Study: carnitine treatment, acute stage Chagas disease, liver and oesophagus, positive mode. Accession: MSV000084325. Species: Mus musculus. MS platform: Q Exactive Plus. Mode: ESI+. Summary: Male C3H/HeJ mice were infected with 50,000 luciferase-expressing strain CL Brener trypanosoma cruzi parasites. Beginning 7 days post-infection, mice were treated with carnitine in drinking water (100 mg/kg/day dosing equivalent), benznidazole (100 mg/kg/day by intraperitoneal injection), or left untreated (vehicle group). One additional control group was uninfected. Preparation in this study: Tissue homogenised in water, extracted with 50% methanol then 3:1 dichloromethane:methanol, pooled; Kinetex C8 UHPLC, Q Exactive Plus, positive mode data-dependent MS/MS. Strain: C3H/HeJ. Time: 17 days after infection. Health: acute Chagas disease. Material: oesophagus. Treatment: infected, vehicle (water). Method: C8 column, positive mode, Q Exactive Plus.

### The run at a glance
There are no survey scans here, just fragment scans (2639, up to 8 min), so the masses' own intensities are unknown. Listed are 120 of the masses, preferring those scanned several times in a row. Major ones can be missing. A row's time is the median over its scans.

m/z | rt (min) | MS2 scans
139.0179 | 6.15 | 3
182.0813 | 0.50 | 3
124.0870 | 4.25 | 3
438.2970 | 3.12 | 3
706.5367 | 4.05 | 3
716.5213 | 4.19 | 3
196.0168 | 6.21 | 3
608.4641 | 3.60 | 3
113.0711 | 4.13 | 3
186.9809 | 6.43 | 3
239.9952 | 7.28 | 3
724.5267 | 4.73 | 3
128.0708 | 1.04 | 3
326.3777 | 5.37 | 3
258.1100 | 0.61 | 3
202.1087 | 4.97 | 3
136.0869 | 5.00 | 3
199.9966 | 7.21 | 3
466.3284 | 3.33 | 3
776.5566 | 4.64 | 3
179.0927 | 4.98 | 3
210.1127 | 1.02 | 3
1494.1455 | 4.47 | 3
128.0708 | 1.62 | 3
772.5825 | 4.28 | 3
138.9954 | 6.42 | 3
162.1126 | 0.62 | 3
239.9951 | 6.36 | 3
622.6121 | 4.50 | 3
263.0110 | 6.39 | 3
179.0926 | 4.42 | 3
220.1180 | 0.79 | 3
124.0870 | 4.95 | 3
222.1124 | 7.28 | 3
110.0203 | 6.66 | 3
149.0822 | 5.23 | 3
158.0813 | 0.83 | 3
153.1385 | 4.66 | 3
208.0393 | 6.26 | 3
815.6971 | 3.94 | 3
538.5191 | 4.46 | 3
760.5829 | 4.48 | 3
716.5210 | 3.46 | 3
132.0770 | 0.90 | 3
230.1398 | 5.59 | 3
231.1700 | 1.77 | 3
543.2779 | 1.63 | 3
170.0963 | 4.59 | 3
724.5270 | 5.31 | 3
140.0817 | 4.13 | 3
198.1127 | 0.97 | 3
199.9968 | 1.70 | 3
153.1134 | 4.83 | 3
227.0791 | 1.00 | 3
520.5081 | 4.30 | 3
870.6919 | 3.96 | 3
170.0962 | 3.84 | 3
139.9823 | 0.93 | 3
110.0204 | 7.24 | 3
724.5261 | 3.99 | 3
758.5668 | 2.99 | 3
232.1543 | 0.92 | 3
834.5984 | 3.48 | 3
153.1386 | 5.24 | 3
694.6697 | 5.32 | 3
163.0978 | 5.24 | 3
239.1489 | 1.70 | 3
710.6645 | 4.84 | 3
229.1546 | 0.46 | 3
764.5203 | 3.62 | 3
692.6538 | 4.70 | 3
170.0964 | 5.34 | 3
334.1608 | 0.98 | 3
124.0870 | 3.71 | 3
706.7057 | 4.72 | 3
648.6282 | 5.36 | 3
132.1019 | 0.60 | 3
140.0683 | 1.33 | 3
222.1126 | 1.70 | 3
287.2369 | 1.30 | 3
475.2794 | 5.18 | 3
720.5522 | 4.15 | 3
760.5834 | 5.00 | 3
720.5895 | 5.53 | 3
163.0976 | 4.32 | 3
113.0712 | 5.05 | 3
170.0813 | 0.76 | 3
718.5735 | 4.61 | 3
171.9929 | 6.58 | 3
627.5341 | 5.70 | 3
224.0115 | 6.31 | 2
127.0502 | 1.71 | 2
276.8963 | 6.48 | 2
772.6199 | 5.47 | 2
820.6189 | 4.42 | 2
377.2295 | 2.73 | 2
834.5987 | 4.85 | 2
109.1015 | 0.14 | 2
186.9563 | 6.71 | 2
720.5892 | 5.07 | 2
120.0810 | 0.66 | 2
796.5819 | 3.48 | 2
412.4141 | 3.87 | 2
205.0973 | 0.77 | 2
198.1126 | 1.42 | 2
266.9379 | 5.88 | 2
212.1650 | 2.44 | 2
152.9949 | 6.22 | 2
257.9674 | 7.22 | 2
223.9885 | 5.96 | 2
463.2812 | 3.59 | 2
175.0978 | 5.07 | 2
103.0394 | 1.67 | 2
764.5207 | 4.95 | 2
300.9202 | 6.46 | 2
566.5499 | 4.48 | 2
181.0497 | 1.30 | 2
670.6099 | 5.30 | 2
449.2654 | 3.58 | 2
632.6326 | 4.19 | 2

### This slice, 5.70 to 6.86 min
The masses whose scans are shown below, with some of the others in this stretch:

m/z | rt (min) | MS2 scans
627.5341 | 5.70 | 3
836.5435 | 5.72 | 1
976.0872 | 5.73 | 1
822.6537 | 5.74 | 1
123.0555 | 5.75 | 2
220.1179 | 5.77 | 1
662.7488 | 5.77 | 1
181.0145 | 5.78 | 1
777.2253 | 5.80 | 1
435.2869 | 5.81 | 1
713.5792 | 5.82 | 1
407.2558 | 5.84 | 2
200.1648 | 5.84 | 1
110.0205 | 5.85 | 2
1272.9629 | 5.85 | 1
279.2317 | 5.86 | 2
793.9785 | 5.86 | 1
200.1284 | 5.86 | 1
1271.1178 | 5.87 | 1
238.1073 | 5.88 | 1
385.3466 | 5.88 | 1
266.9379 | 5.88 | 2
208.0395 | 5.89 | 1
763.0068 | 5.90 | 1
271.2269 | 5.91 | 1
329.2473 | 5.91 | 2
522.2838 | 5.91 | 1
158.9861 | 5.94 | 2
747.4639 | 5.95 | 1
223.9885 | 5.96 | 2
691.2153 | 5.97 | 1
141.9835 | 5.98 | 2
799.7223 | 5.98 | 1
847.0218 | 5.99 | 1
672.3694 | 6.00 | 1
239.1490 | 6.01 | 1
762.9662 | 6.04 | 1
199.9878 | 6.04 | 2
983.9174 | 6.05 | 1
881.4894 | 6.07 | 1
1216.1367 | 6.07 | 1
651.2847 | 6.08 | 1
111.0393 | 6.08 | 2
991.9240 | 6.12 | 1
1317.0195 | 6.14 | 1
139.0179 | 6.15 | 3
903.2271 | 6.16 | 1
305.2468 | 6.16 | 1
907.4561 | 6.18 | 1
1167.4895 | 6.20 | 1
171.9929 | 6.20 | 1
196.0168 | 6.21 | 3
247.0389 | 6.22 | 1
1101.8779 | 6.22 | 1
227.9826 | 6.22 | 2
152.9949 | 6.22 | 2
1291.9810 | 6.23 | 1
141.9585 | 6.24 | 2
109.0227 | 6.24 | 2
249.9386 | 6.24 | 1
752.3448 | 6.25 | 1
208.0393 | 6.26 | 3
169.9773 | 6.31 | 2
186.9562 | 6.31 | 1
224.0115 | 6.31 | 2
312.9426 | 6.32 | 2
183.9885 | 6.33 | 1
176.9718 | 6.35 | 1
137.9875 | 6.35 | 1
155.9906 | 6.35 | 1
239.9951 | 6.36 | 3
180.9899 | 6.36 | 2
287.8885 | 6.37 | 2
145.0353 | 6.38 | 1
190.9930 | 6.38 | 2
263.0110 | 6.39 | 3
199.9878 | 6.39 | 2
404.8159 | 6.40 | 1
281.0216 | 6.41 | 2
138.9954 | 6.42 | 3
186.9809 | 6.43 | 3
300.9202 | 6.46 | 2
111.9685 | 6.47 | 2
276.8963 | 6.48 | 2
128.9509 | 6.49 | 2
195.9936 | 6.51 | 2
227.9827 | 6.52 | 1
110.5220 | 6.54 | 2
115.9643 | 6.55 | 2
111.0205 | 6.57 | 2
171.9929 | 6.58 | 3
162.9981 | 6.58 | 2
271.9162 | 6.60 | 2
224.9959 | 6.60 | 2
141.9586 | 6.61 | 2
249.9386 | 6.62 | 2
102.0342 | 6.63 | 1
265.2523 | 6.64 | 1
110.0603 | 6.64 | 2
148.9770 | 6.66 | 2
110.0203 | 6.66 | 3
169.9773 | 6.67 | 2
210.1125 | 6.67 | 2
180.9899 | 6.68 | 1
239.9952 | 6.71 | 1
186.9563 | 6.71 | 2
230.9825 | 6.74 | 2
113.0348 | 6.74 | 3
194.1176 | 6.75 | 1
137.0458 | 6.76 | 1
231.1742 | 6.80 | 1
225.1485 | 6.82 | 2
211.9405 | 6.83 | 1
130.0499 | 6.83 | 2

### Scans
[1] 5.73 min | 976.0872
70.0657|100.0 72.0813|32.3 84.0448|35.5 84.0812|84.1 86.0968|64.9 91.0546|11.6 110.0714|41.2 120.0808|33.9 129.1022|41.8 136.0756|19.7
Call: Fragments with one fitting formula: 120.0808 C8H10N+, 110.0714 C5H8N3+, 91.0546 C7H7+, 86.0968 C5H12N+, 84.0812 C5H10N+, 84.0448 C4H6NO+, 72.0813 C4H10N+, 70.0657 C4H8N+. Possible markers: 120.0808 (phenylalanine immonium), 110.0714 (histidine immonium), 84.0812 (lysine or pipecolate immonium). No formula scored well. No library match.

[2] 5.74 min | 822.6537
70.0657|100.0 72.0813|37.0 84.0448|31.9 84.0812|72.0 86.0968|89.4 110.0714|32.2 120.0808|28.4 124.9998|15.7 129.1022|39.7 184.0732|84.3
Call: Fragments with one fitting formula: 120.0808 C8H10N+, 110.0714 C5H8N3+, 86.0968 C5H12N+, 84.0812 C5H10N+, 84.0448 C4H6NO+, 72.0813 C4H10N+, 70.0657 C4H8N+. Possible markers: 120.0808 (phenylalanine immonium), 110.0714 (histidine immonium), 84.0812 (lysine or pipecolate immonium). No formula scored well. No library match.

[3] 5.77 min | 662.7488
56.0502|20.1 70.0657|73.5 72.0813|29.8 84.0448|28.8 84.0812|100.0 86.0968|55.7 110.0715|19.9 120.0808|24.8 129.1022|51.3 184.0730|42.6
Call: Fragments with one fitting formula: 120.0808 C8H10N+, 110.0715 C5H8N3+, 86.0968 C5H12N+, 84.0812 C5H10N+, 84.0448 C4H6NO+, 72.0813 C4H10N+, 70.0657 C4H8N+, 56.0502 C3H6N+. Possible markers: 120.0808 (phenylalanine immonium), 110.0715 (histidine immonium), 84.0812 (lysine or pipecolate immonium). No formula scored well. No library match.

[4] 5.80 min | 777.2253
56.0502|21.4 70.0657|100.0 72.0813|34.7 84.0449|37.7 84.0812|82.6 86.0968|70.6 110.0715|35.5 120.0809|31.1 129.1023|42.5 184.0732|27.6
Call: Fragments with one fitting formula: 120.0809 C8H10N+, 110.0715 C5H8N3+, 86.0968 C5H12N+, 84.0812 C5H10N+, 84.0449 C4H6NO+, 72.0813 C4H10N+, 70.0657 C4H8N+, 56.0502 C3H6N+. Possible markers: 120.0809 (phenylalanine immonium), 110.0715 (histidine immonium), 84.0812 (lysine or pipecolate immonium). No formula scored well. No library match.

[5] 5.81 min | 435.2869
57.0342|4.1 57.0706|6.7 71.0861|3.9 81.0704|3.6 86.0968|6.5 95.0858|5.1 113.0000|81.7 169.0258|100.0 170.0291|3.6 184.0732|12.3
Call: Likely formula C22H43O6P ([M+H]+, ion C22H44O6P+). Estimated probability 0.96.
Peaks: 169.0258 C4H10O5P+; 113.0000 CH6O4P+; 95.0858 C7H11+; 57.0706 C4H9+; 57.0342 C3H5O+
Chance of each structure for C22H43O6P [M+H]+: CCCCCCCCC=CCCCCCCC=COCC(O)COP(=O)(O)OC (in silico) (0.15); something else (0.85)

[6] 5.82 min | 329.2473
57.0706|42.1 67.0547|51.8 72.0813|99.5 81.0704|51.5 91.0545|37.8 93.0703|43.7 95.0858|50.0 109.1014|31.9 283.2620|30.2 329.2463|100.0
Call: The ion is C22H33O2+. Estimated probability 1.00.
Peaks: 329.2463 C22H33O2+ precursor; 109.1014 C8H13+; 95.0858 C7H11+; 93.0703 C7H9+; 91.0545 C7H7+; 81.0704 C6H9+; 67.0547 C5H7+; 57.0706 C4H9+

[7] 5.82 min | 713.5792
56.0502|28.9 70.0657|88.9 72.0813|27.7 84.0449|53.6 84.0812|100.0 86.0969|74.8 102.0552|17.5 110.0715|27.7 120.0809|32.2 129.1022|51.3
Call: Fragments with one fitting formula: 120.0809 C8H10N+, 110.0715 C5H8N3+, 102.0552 C4H8NO2+, 86.0969 C5H12N+, 84.0812 C5H10N+, 84.0449 C4H6NO+, 72.0813 C4H10N+, 70.0657 C4H8N+, 56.0502 C3H6N+. Possible markers: 120.0809 (phenylalanine immonium), 110.0715 (histidine immonium), 84.0812 (lysine or pipecolate immonium). No formula scored well. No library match.

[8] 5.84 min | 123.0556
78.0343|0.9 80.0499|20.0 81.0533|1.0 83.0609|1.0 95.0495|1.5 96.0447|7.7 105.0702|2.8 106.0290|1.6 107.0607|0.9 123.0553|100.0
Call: Likely Nicotinamide, NC(=O)c1cccnc1 or a close isomer (C6H6N2O, [M+H]+). Estimated probability 0.84. Likely class: Pyridines and derivatives.
Peaks: 123.0553 C6H7N2O+ precursor; 106.0290 C6H4NO+ loss of NH3; 96.0447 C5H6NO+ loss of HCN; 80.0499 C5H6N+ loss of HNCO; 78.0343 C5H4N+ loss of CH3NO
Chance of each structure for C6H6N2O [M+H]+: Nicotinamide, NC(=O)c1cccnc1 (0.48); something else (0.52)

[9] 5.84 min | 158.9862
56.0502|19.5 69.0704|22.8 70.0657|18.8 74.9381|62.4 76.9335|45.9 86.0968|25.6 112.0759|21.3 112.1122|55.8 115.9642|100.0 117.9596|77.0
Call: Likely inorganic or metal-containing ion. A better scan would help confirm this. Estimated probability 0.78.

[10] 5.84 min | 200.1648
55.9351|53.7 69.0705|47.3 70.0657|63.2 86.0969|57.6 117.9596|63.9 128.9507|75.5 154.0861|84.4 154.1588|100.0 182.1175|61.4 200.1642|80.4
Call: Likely formula C11H21NO2 ([M+H]+, ion C11H22NO2+). Estimated probability 0.81.
Peaks: 200.1642 C11H22NO2+ precursor; 154.1588 C10H20N+ loss of CH2O2; 86.0969 C5H12N+ loss of C6H10O2; 70.0657 C4H8N+ loss of C7H14O2; 69.0705 C5H9+ loss of C6H13NO2

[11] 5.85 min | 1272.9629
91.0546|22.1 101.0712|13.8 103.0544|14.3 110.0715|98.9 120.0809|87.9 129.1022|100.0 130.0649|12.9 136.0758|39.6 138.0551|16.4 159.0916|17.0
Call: Fragments with one fitting formula: 159.0916 C10H11N2+, 130.0649 C9H8N+, 120.0809 C8H10N+, 110.0715 C5H8N3+, 103.0544 C8H7+, 101.0712 C4H9N2O+, 91.0546 C7H7+. Possible markers: 159.0916 (tryptophan immonium), 120.0809 (phenylalanine immonium), 110.0715 (histidine immonium). No formula scored well. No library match.

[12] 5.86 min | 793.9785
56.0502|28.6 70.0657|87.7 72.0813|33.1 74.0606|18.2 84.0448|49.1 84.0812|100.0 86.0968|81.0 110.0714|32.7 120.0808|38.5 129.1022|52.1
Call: Fragments with one fitting formula: 120.0808 C8H10N+, 110.0714 C5H8N3+, 86.0968 C5H12N+, 84.0812 C5H10N+, 84.0448 C4H6NO+, 74.0606 C3H8NO+, 72.0813 C4H10N+, 70.0657 C4H8N+, 56.0502 C3H6N+. Possible markers: 120.0808 (phenylalanine immonium), 110.0714 (histidine immonium), 84.0812 (lysine or pipecolate immonium). No formula scored well. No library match.

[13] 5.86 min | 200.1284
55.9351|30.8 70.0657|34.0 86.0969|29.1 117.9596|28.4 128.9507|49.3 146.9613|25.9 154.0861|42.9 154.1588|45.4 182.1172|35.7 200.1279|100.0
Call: Likely formula C10H17NO3 ([M+H]+, ion C10H18NO3+). Estimated probability 0.71.
Peaks: 200.1279 C10H18NO3+ precursor; 182.1172 C10H16NO2+ loss of H2O; 154.0861 C8H12NO2+ loss of C2H6O; 86.0969 C5H12N+ loss of C5H6O3; 70.0657 C4H8N+ loss of C6H10O3

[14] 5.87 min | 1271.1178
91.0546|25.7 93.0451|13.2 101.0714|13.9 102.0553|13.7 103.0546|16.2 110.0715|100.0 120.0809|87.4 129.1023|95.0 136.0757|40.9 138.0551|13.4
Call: Fragments with one fitting formula: 120.0809 C8H10N+, 110.0715 C5H8N3+, 103.0546 C8H7+, 102.0553 C4H8NO2+, 101.0714 C4H9N2O+, 93.0451 C5H5N2+, 91.0546 C7H7+. Possible markers: 120.0809 (phenylalanine immonium), 110.0715 (histidine immonium), 91.0546 (benzyl or tropylium). No formula scored well. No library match.

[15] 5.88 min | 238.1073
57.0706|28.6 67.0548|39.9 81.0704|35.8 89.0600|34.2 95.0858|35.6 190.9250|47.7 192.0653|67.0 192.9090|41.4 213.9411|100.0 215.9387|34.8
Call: The ion is C12H16NO4+. Estimated probability 0.98.
Peaks: 192.0653 C10H10NO3+ loss of C2H6O; 95.0858 C7H11+ loss of C5H5NO4; 89.0600 C4H9O2+ loss of C8H7NO2; 81.0704 C6H9+ loss of C6H7NO4; 67.0548 C5H7+ loss of C7H9NO4; 57.0706 C4H9+ loss of C8H7NO4

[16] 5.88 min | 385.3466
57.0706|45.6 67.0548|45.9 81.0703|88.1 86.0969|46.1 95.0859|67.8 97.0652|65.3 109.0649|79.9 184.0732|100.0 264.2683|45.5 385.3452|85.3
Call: Fragments with one fitting formula: 97.0652 C6H9O+, 95.0859 C7H11+, 86.0969 C5H12N+, 81.0703 C6H9+, 67.0548 C5H7+, 57.0706 C4H9+. No formula scored well. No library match.

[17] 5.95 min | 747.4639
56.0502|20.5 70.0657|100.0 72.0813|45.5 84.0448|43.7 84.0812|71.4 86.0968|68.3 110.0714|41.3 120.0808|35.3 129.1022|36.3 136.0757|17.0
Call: Fragments with one fitting formula: 120.0808 C8H10N+, 110.0714 C5H8N3+, 86.0968 C5H12N+, 84.0812 C5H10N+, 84.0448 C4H6NO+, 72.0813 C4H10N+, 70.0657 C4H8N+, 56.0502 C3H6N+. Possible markers: 120.0808 (phenylalanine immonium), 110.0714 (histidine immonium), 84.0812 (lysine or pipecolate immonium). Candidate ion formulas, none certain: C37H67N2O13+ 0.14. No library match.

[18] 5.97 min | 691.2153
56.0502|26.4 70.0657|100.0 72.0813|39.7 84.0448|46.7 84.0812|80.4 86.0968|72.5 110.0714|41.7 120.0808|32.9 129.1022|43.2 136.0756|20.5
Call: Fragments with one fitting formula: 120.0808 C8H10N+, 110.0714 C5H8N3+, 86.0968 C5H12N+, 84.0812 C5H10N+, 84.0448 C4H6NO+, 72.0813 C4H10N+, 70.0657 C4H8N+, 56.0502 C3H6N+. Possible markers: 120.0808 (phenylalanine immonium), 110.0714 (histidine immonium), 86.0968 (leucine or isoleucine immonium). No formula scored well. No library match.

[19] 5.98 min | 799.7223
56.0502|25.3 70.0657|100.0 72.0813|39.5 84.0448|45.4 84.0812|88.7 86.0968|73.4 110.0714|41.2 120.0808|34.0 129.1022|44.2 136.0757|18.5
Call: Fragments with one fitting formula: 120.0808 C8H10N+, 110.0714 C5H8N3+, 86.0968 C5H12N+, 84.0812 C5H10N+, 84.0448 C4H6NO+, 72.0813 C4H10N+, 70.0657 C4H8N+, 56.0502 C3H6N+. Possible markers: 120.0808 (phenylalanine immonium), 110.0714 (histidine immonium), 84.0812 (lysine or pipecolate immonium). No formula scored well. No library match.

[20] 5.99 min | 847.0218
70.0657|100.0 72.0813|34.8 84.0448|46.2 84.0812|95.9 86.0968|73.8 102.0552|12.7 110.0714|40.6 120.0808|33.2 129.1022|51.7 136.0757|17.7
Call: Fragments with one fitting formula: 120.0808 C8H10N+, 110.0714 C5H8N3+, 102.0552 C4H8NO2+, 86.0968 C5H12N+, 84.0812 C5H10N+, 84.0448 C4H6NO+, 72.0813 C4H10N+, 70.0657 C4H8N+. Possible markers: 120.0808 (phenylalanine immonium), 110.0714 (histidine immonium), 86.0968 (leucine or isoleucine immonium). No formula scored well. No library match.

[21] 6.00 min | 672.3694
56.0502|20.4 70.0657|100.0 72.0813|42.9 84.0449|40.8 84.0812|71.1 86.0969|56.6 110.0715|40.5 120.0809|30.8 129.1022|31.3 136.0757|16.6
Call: Fragments with one fitting formula: 120.0809 C8H10N+, 110.0715 C5H8N3+, 86.0969 C5H12N+, 84.0812 C5H10N+, 84.0449 C4H6NO+, 72.0813 C4H10N+, 70.0657 C4H8N+, 56.0502 C3H6N+. Possible markers: 120.0809 (phenylalanine immonium), 110.0715 (histidine immonium), 86.0969 (leucine or isoleucine immonium). No formula scored well. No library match.

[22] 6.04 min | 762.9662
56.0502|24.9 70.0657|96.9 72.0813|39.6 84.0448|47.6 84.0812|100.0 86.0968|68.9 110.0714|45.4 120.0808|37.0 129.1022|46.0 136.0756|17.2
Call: Fragments with one fitting formula: 120.0808 C8H10N+, 110.0714 C5H8N3+, 86.0968 C5H12N+, 84.0812 C5H10N+, 84.0448 C4H6NO+, 72.0813 C4H10N+, 70.0657 C4H8N+, 56.0502 C3H6N+. Possible markers: 120.0808 (phenylalanine immonium), 110.0714 (histidine immonium), 84.0812 (lysine or pipecolate immonium). No formula scored well. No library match.

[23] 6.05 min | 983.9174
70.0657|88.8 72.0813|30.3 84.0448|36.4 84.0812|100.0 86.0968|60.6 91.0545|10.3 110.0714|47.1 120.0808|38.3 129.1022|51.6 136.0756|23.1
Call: Fragments with one fitting formula: 120.0808 C8H10N+, 110.0714 C5H8N3+, 91.0545 C7H7+, 86.0968 C5H12N+, 84.0812 C5H10N+, 84.0448 C4H6NO+, 72.0813 C4H10N+, 70.0657 C4H8N+. Possible markers: 120.0808 (phenylalanine immonium), 110.0714 (histidine immonium), 86.0968 (leucine or isoleucine immonium). No formula scored well. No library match.

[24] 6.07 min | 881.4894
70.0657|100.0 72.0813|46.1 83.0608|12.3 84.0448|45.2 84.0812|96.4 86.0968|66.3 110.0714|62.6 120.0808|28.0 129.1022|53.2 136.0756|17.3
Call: Fragments with one fitting formula: 120.0808 C8H10N+, 110.0714 C5H8N3+, 86.0968 C5H12N+, 84.0812 C5H10N+, 84.0448 C4H6NO+, 83.0608 C4H7N2+, 72.0813 C4H10N+, 70.0657 C4H8N+. Possible markers: 120.0808 (phenylalanine immonium), 110.0714 (histidine immonium), 86.0968 (leucine or isoleucine immonium). No formula scored well. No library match.

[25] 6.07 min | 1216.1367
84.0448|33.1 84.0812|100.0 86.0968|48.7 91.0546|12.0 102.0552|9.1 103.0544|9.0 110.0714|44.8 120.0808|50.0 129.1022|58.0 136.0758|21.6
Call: Fragments with one fitting formula: 120.0808 C8H10N+, 110.0714 C5H8N3+, 103.0544 C8H7+, 102.0552 C4H8NO2+, 91.0546 C7H7+, 86.0968 C5H12N+, 84.0812 C5H10N+, 84.0448 C4H6NO+. Possible markers: 120.0808 (phenylalanine immonium), 110.0714 (histidine immonium), 86.0968 (leucine or isoleucine immonium). No formula scored well. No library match.

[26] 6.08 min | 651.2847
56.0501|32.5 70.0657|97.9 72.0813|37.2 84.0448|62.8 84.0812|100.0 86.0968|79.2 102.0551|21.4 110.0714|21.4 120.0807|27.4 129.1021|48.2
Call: Fragments with one fitting formula: 120.0807 C8H10N+, 110.0714 C5H8N3+, 102.0551 C4H8NO2+, 86.0968 C5H12N+, 84.0812 C5H10N+, 84.0448 C4H6NO+, 72.0813 C4H10N+, 70.0657 C4H8N+, 56.0501 C3H6N+. Possible markers: 120.0807 (phenylalanine immonium), 110.0714 (histidine immonium), 86.0968 (leucine or isoleucine immonium). No formula scored well. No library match.

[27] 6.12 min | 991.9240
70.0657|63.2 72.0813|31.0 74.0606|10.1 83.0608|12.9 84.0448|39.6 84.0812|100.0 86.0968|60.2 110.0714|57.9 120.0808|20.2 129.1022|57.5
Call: Fragments with one fitting formula: 120.0808 C8H10N+, 110.0714 C5H8N3+, 86.0968 C5H12N+, 84.0812 C5H10N+, 84.0448 C4H6NO+, 83.0608 C4H7N2+, 74.0606 C3H8NO+, 72.0813 C4H10N+, 70.0657 C4H8N+. Possible markers: 120.0808 (phenylalanine immonium), 110.0714 (histidine immonium), 86.0968 (leucine or isoleucine immonium). No formula scored well. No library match.

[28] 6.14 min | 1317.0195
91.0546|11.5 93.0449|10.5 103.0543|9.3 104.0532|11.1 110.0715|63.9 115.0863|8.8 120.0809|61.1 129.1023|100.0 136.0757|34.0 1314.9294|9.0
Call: Fragments with one fitting formula: 120.0809 C8H10N+, 115.0863 C5H11N2O+, 110.0715 C5H8N3+, 103.0543 C8H7+, 93.0449 C5H5N2+, 91.0546 C7H7+. Possible markers: 120.0809 (phenylalanine immonium), 110.0715 (histidine immonium). No formula scored well. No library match.

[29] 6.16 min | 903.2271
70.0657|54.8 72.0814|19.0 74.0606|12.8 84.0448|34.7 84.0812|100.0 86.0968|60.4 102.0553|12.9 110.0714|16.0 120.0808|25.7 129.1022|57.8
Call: Fragments with one fitting formula: 120.0808 C8H10N+, 110.0714 C5H8N3+, 102.0553 C4H8NO2+, 86.0968 C5H12N+, 84.0812 C5H10N+, 84.0448 C4H6NO+, 74.0606 C3H8NO+, 72.0814 C4H10N+, 70.0657 C4H8N+. Possible markers: 120.0808 (phenylalanine immonium), 110.0714 (histidine immonium), 86.0968 (leucine or isoleucine immonium). No formula scored well. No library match.

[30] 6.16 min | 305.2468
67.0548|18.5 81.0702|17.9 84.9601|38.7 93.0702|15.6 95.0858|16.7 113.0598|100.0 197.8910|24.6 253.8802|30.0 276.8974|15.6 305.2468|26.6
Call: The ion is C20H33O2+. Estimated probability 0.98.
Peaks: 305.2468 C20H33O2+ precursor; 113.0598 C6H9O2+ loss of C14H24; 95.0858 C7H11+; 93.0702 C7H9+; 81.0702 C6H9+; 67.0548 C5H7+

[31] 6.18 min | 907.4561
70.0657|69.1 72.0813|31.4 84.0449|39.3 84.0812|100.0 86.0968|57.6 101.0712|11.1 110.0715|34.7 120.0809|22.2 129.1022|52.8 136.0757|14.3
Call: Fragments with one fitting formula: 120.0809 C8H10N+, 101.0712 C4H9N2O+, 86.0968 C5H12N+, 84.0812 C5H10N+, 84.0449 C4H6NO+, 72.0813 C4H10N+, 70.0657 C4H8N+. Possible markers: 120.0809 (phenylalanine immonium), 86.0968 (leucine or isoleucine immonium), 84.0812 (lysine or pipecolate immonium). No formula scored well. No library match.

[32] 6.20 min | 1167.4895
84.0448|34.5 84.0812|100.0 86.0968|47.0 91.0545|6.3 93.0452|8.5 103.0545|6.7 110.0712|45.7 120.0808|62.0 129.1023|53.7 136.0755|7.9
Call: Fragments with one fitting formula: 120.0808 C8H10N+, 110.0712 C5H8N3+, 103.0545 C8H7+, 93.0452 C5H5N2+, 91.0545 C7H7+, 86.0968 C5H12N+, 84.0812 C5H10N+, 84.0448 C4H6NO+. Possible markers: 120.0808 (phenylalanine immonium), 110.0712 (histidine immonium), 86.0968 (leucine or isoleucine immonium). No formula scored well. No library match.

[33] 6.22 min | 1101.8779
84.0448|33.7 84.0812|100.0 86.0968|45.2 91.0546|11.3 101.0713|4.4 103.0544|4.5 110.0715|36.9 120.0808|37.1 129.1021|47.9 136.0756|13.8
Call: Fragments with one fitting formula: 120.0808 C8H10N+, 110.0715 C5H8N3+, 91.0546 C7H7+, 86.0968 C5H12N+, 84.0812 C5H10N+, 84.0448 C4H6NO+. Possible markers: 120.0808 (phenylalanine immonium), 110.0715 (histidine immonium), 86.0968 (leucine or isoleucine immonium). No formula scored well. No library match.

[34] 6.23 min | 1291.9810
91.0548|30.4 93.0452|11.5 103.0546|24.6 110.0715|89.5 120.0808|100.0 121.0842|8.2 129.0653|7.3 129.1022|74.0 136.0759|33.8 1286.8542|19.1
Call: Fragments with one fitting formula: 129.0653 C5H9N2O2+, 120.0808 C8H10N+, 110.0715 C5H8N3+, 103.0546 C8H7+, 93.0452 C5H5N2+, 91.0548 C7H7+. Possible markers: 120.0808 (phenylalanine immonium), 110.0715 (histidine immonium), 91.0548 (benzyl or tropylium). No formula scored well. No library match.

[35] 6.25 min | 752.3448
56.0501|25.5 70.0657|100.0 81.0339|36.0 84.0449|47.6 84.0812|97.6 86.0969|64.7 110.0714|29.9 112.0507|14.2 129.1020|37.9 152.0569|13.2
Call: Fragments with one fitting formula: 112.0507 C4H6N3O+, 110.0714 C5H8N3+, 86.0969 C5H12N+, 84.0812 C5H10N+, 84.0449 C4H6NO+, 81.0339 C5H5O+, 70.0657 C4H8N+, 56.0501 C3H6N+. Possible markers: 110.0714 (histidine immonium), 86.0969 (leucine or isoleucine immonium), 84.0812 (lysine or pipecolate immonium). No formula scored well. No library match.

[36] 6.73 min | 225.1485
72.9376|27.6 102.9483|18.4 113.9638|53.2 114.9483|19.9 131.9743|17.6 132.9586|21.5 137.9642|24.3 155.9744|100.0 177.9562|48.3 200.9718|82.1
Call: Tentative composition C13H21O3+. A better scan would help confirm this. Much of the strong signal is not assigned to this ion.

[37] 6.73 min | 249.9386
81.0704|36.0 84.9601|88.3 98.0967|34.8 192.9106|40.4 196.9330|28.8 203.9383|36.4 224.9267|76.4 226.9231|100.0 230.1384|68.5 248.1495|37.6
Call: Likely inorganic or metal-containing ion. A better scan would help confirm this. Estimated probability 0.78.

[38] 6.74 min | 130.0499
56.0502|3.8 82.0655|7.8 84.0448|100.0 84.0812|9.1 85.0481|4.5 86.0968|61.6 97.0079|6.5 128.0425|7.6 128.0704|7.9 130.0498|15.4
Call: Likely Pyroglutamic acid, O=C1CCC(C(=O)O)N1 or a close isomer (C5H7NO3, [M+H]+). Estimated probability 0.77.
Peaks: 130.0498 C5H8NO3+ precursor; 84.0448 C4H6NO+ loss of CH2O2
Chance of each structure for C5H7NO3 [M+H]+: Pyroglutamic acid, O=C1CCC(C(=O)O)N1 (0.41); 4-hydroxy-2,3-dihydro-1H-pyrrole-2-carboxylic acid, O=C(O)C1CC(O)=CN1 (0.03); something else (0.56)

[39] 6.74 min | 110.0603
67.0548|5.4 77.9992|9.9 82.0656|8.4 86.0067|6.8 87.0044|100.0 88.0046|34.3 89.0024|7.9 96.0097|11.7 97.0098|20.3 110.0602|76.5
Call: The ion is C6H8NO+. A better scan would help confirm this. Much of the strong signal is not assigned to this ion.

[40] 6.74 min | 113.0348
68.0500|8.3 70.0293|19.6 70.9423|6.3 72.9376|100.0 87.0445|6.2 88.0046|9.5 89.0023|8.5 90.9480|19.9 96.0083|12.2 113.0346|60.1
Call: The ion is C4H5N2O2+. A better scan would help confirm this. Much of the strong signal is not assigned to this ion.

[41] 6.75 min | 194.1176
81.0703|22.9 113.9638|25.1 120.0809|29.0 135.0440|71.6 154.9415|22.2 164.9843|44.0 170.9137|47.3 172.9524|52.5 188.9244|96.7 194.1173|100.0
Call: Tentative composition C11H16NO2+.

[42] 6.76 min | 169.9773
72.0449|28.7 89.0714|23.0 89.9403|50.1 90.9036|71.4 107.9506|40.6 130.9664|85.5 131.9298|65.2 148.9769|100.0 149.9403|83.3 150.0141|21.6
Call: Likely inorganic or metal-containing ion. Estimated probability 0.80.

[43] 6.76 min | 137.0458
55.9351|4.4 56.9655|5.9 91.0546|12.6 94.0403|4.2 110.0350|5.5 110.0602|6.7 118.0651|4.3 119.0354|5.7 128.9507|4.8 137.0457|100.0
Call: Likely formula C5H4N4O ([M+H]+, ion C5H5N4O+).

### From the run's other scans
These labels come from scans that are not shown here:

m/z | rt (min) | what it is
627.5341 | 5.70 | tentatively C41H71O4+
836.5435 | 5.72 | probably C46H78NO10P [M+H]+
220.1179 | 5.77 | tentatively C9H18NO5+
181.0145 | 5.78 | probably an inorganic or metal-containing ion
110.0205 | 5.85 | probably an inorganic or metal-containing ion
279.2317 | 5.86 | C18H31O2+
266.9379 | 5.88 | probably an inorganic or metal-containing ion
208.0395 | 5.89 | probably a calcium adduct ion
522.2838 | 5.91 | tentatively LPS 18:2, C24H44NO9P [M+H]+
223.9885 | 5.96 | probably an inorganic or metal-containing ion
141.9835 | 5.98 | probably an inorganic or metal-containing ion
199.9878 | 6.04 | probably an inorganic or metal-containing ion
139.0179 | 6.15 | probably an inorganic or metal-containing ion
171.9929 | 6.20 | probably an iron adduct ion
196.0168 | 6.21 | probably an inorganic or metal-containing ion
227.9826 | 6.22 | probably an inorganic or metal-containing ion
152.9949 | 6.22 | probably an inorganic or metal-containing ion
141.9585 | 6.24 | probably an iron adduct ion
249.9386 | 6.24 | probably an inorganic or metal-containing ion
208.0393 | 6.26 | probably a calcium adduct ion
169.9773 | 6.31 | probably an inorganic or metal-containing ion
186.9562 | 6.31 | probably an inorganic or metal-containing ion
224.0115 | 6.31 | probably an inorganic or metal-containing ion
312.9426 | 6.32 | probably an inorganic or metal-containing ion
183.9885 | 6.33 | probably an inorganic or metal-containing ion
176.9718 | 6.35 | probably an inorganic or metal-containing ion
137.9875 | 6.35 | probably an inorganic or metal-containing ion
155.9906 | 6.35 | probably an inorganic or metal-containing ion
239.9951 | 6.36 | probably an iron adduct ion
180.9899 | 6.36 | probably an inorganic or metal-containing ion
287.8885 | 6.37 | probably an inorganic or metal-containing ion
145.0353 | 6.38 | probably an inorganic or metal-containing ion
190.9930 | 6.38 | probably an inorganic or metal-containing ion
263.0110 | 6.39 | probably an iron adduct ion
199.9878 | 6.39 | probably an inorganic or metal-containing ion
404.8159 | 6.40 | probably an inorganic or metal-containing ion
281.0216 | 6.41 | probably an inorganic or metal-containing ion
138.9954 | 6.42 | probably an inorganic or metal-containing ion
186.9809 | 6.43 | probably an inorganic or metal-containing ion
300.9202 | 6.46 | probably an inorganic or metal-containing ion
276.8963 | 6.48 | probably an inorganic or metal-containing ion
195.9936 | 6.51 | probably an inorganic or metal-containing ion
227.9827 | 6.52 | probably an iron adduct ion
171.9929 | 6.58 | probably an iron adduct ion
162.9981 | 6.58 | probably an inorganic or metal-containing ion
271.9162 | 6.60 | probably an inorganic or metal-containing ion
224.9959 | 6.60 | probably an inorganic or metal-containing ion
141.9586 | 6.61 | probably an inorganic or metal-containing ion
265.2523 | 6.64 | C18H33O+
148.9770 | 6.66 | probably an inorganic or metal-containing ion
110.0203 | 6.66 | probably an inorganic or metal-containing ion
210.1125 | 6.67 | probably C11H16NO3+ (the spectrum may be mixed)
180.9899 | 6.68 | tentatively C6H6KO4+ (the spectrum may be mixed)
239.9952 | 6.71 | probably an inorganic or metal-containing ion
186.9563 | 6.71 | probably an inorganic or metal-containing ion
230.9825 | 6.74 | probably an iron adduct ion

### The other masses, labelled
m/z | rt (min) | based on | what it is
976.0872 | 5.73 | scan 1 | not assigned
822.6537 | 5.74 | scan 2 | not assigned
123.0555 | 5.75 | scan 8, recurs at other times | likely Nicotinamide or an isomer, C6H6N2O [M+H]+ (perhaps background, or a peak's tail)
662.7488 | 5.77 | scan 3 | not assigned
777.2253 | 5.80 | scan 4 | not assigned
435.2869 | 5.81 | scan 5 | probably C22H43O6P [M+H]+
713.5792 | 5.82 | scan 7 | not assigned
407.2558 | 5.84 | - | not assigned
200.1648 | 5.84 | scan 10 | probably C11H21NO2 [M+H]+
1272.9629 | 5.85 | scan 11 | not assigned
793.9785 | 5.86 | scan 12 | not assigned
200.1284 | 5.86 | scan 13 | probably C10H17NO3 [M+H]+
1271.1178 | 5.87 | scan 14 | not assigned
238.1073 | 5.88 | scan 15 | C12H16NO4+
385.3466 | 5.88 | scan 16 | not assigned
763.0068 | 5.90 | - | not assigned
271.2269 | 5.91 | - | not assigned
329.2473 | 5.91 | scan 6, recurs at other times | C22H33O2+ (perhaps background, or a peak's tail)
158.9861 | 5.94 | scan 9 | probably an inorganic or metal-containing ion
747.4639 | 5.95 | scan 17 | not assigned
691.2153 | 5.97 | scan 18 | not assigned
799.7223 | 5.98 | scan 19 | not assigned
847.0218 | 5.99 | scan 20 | not assigned
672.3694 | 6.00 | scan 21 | not assigned
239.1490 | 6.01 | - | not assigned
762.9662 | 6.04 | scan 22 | not assigned
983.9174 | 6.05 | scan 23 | not assigned
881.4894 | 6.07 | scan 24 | not assigned
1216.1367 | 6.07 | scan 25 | not assigned
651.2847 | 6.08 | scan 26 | not assigned
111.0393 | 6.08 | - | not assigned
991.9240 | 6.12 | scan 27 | not assigned
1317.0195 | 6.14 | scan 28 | not assigned
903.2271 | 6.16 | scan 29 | not assigned
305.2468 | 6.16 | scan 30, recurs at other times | C20H33O2+ (perhaps background, or a peak's tail)
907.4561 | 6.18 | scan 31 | not assigned
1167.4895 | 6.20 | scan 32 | not assigned
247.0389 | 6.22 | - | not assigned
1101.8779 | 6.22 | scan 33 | not assigned
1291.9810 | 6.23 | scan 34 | not assigned
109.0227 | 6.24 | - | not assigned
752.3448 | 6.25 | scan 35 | not assigned
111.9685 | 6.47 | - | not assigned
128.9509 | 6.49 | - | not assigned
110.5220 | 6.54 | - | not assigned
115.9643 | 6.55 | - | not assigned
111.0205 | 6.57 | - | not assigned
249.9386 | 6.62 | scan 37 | probably an inorganic or metal-containing ion
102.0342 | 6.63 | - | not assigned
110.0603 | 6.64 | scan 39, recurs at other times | probably C6H8NO+ (the spectrum may be mixed) (perhaps background, or a peak's tail)
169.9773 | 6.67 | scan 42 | probably an inorganic or metal-containing ion
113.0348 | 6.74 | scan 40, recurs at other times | probably C4H5N2O2+ (the spectrum may be mixed) (perhaps background, or a peak's tail)
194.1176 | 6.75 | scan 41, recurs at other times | tentatively C11H16NO2+ (perhaps background, or a peak's tail)
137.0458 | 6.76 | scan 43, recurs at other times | probably C5H4N4O [M+H]+ (perhaps background, or a peak's tail)
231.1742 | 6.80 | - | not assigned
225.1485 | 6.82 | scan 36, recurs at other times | tentatively C13H21O3+ (the spectrum may be mixed) (perhaps background, or a peak's tail)
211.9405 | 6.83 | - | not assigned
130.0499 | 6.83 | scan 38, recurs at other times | likely Pyroglutamic acid or an isomer, C5H7NO3 [M+H]+ (perhaps background, or a peak's tail)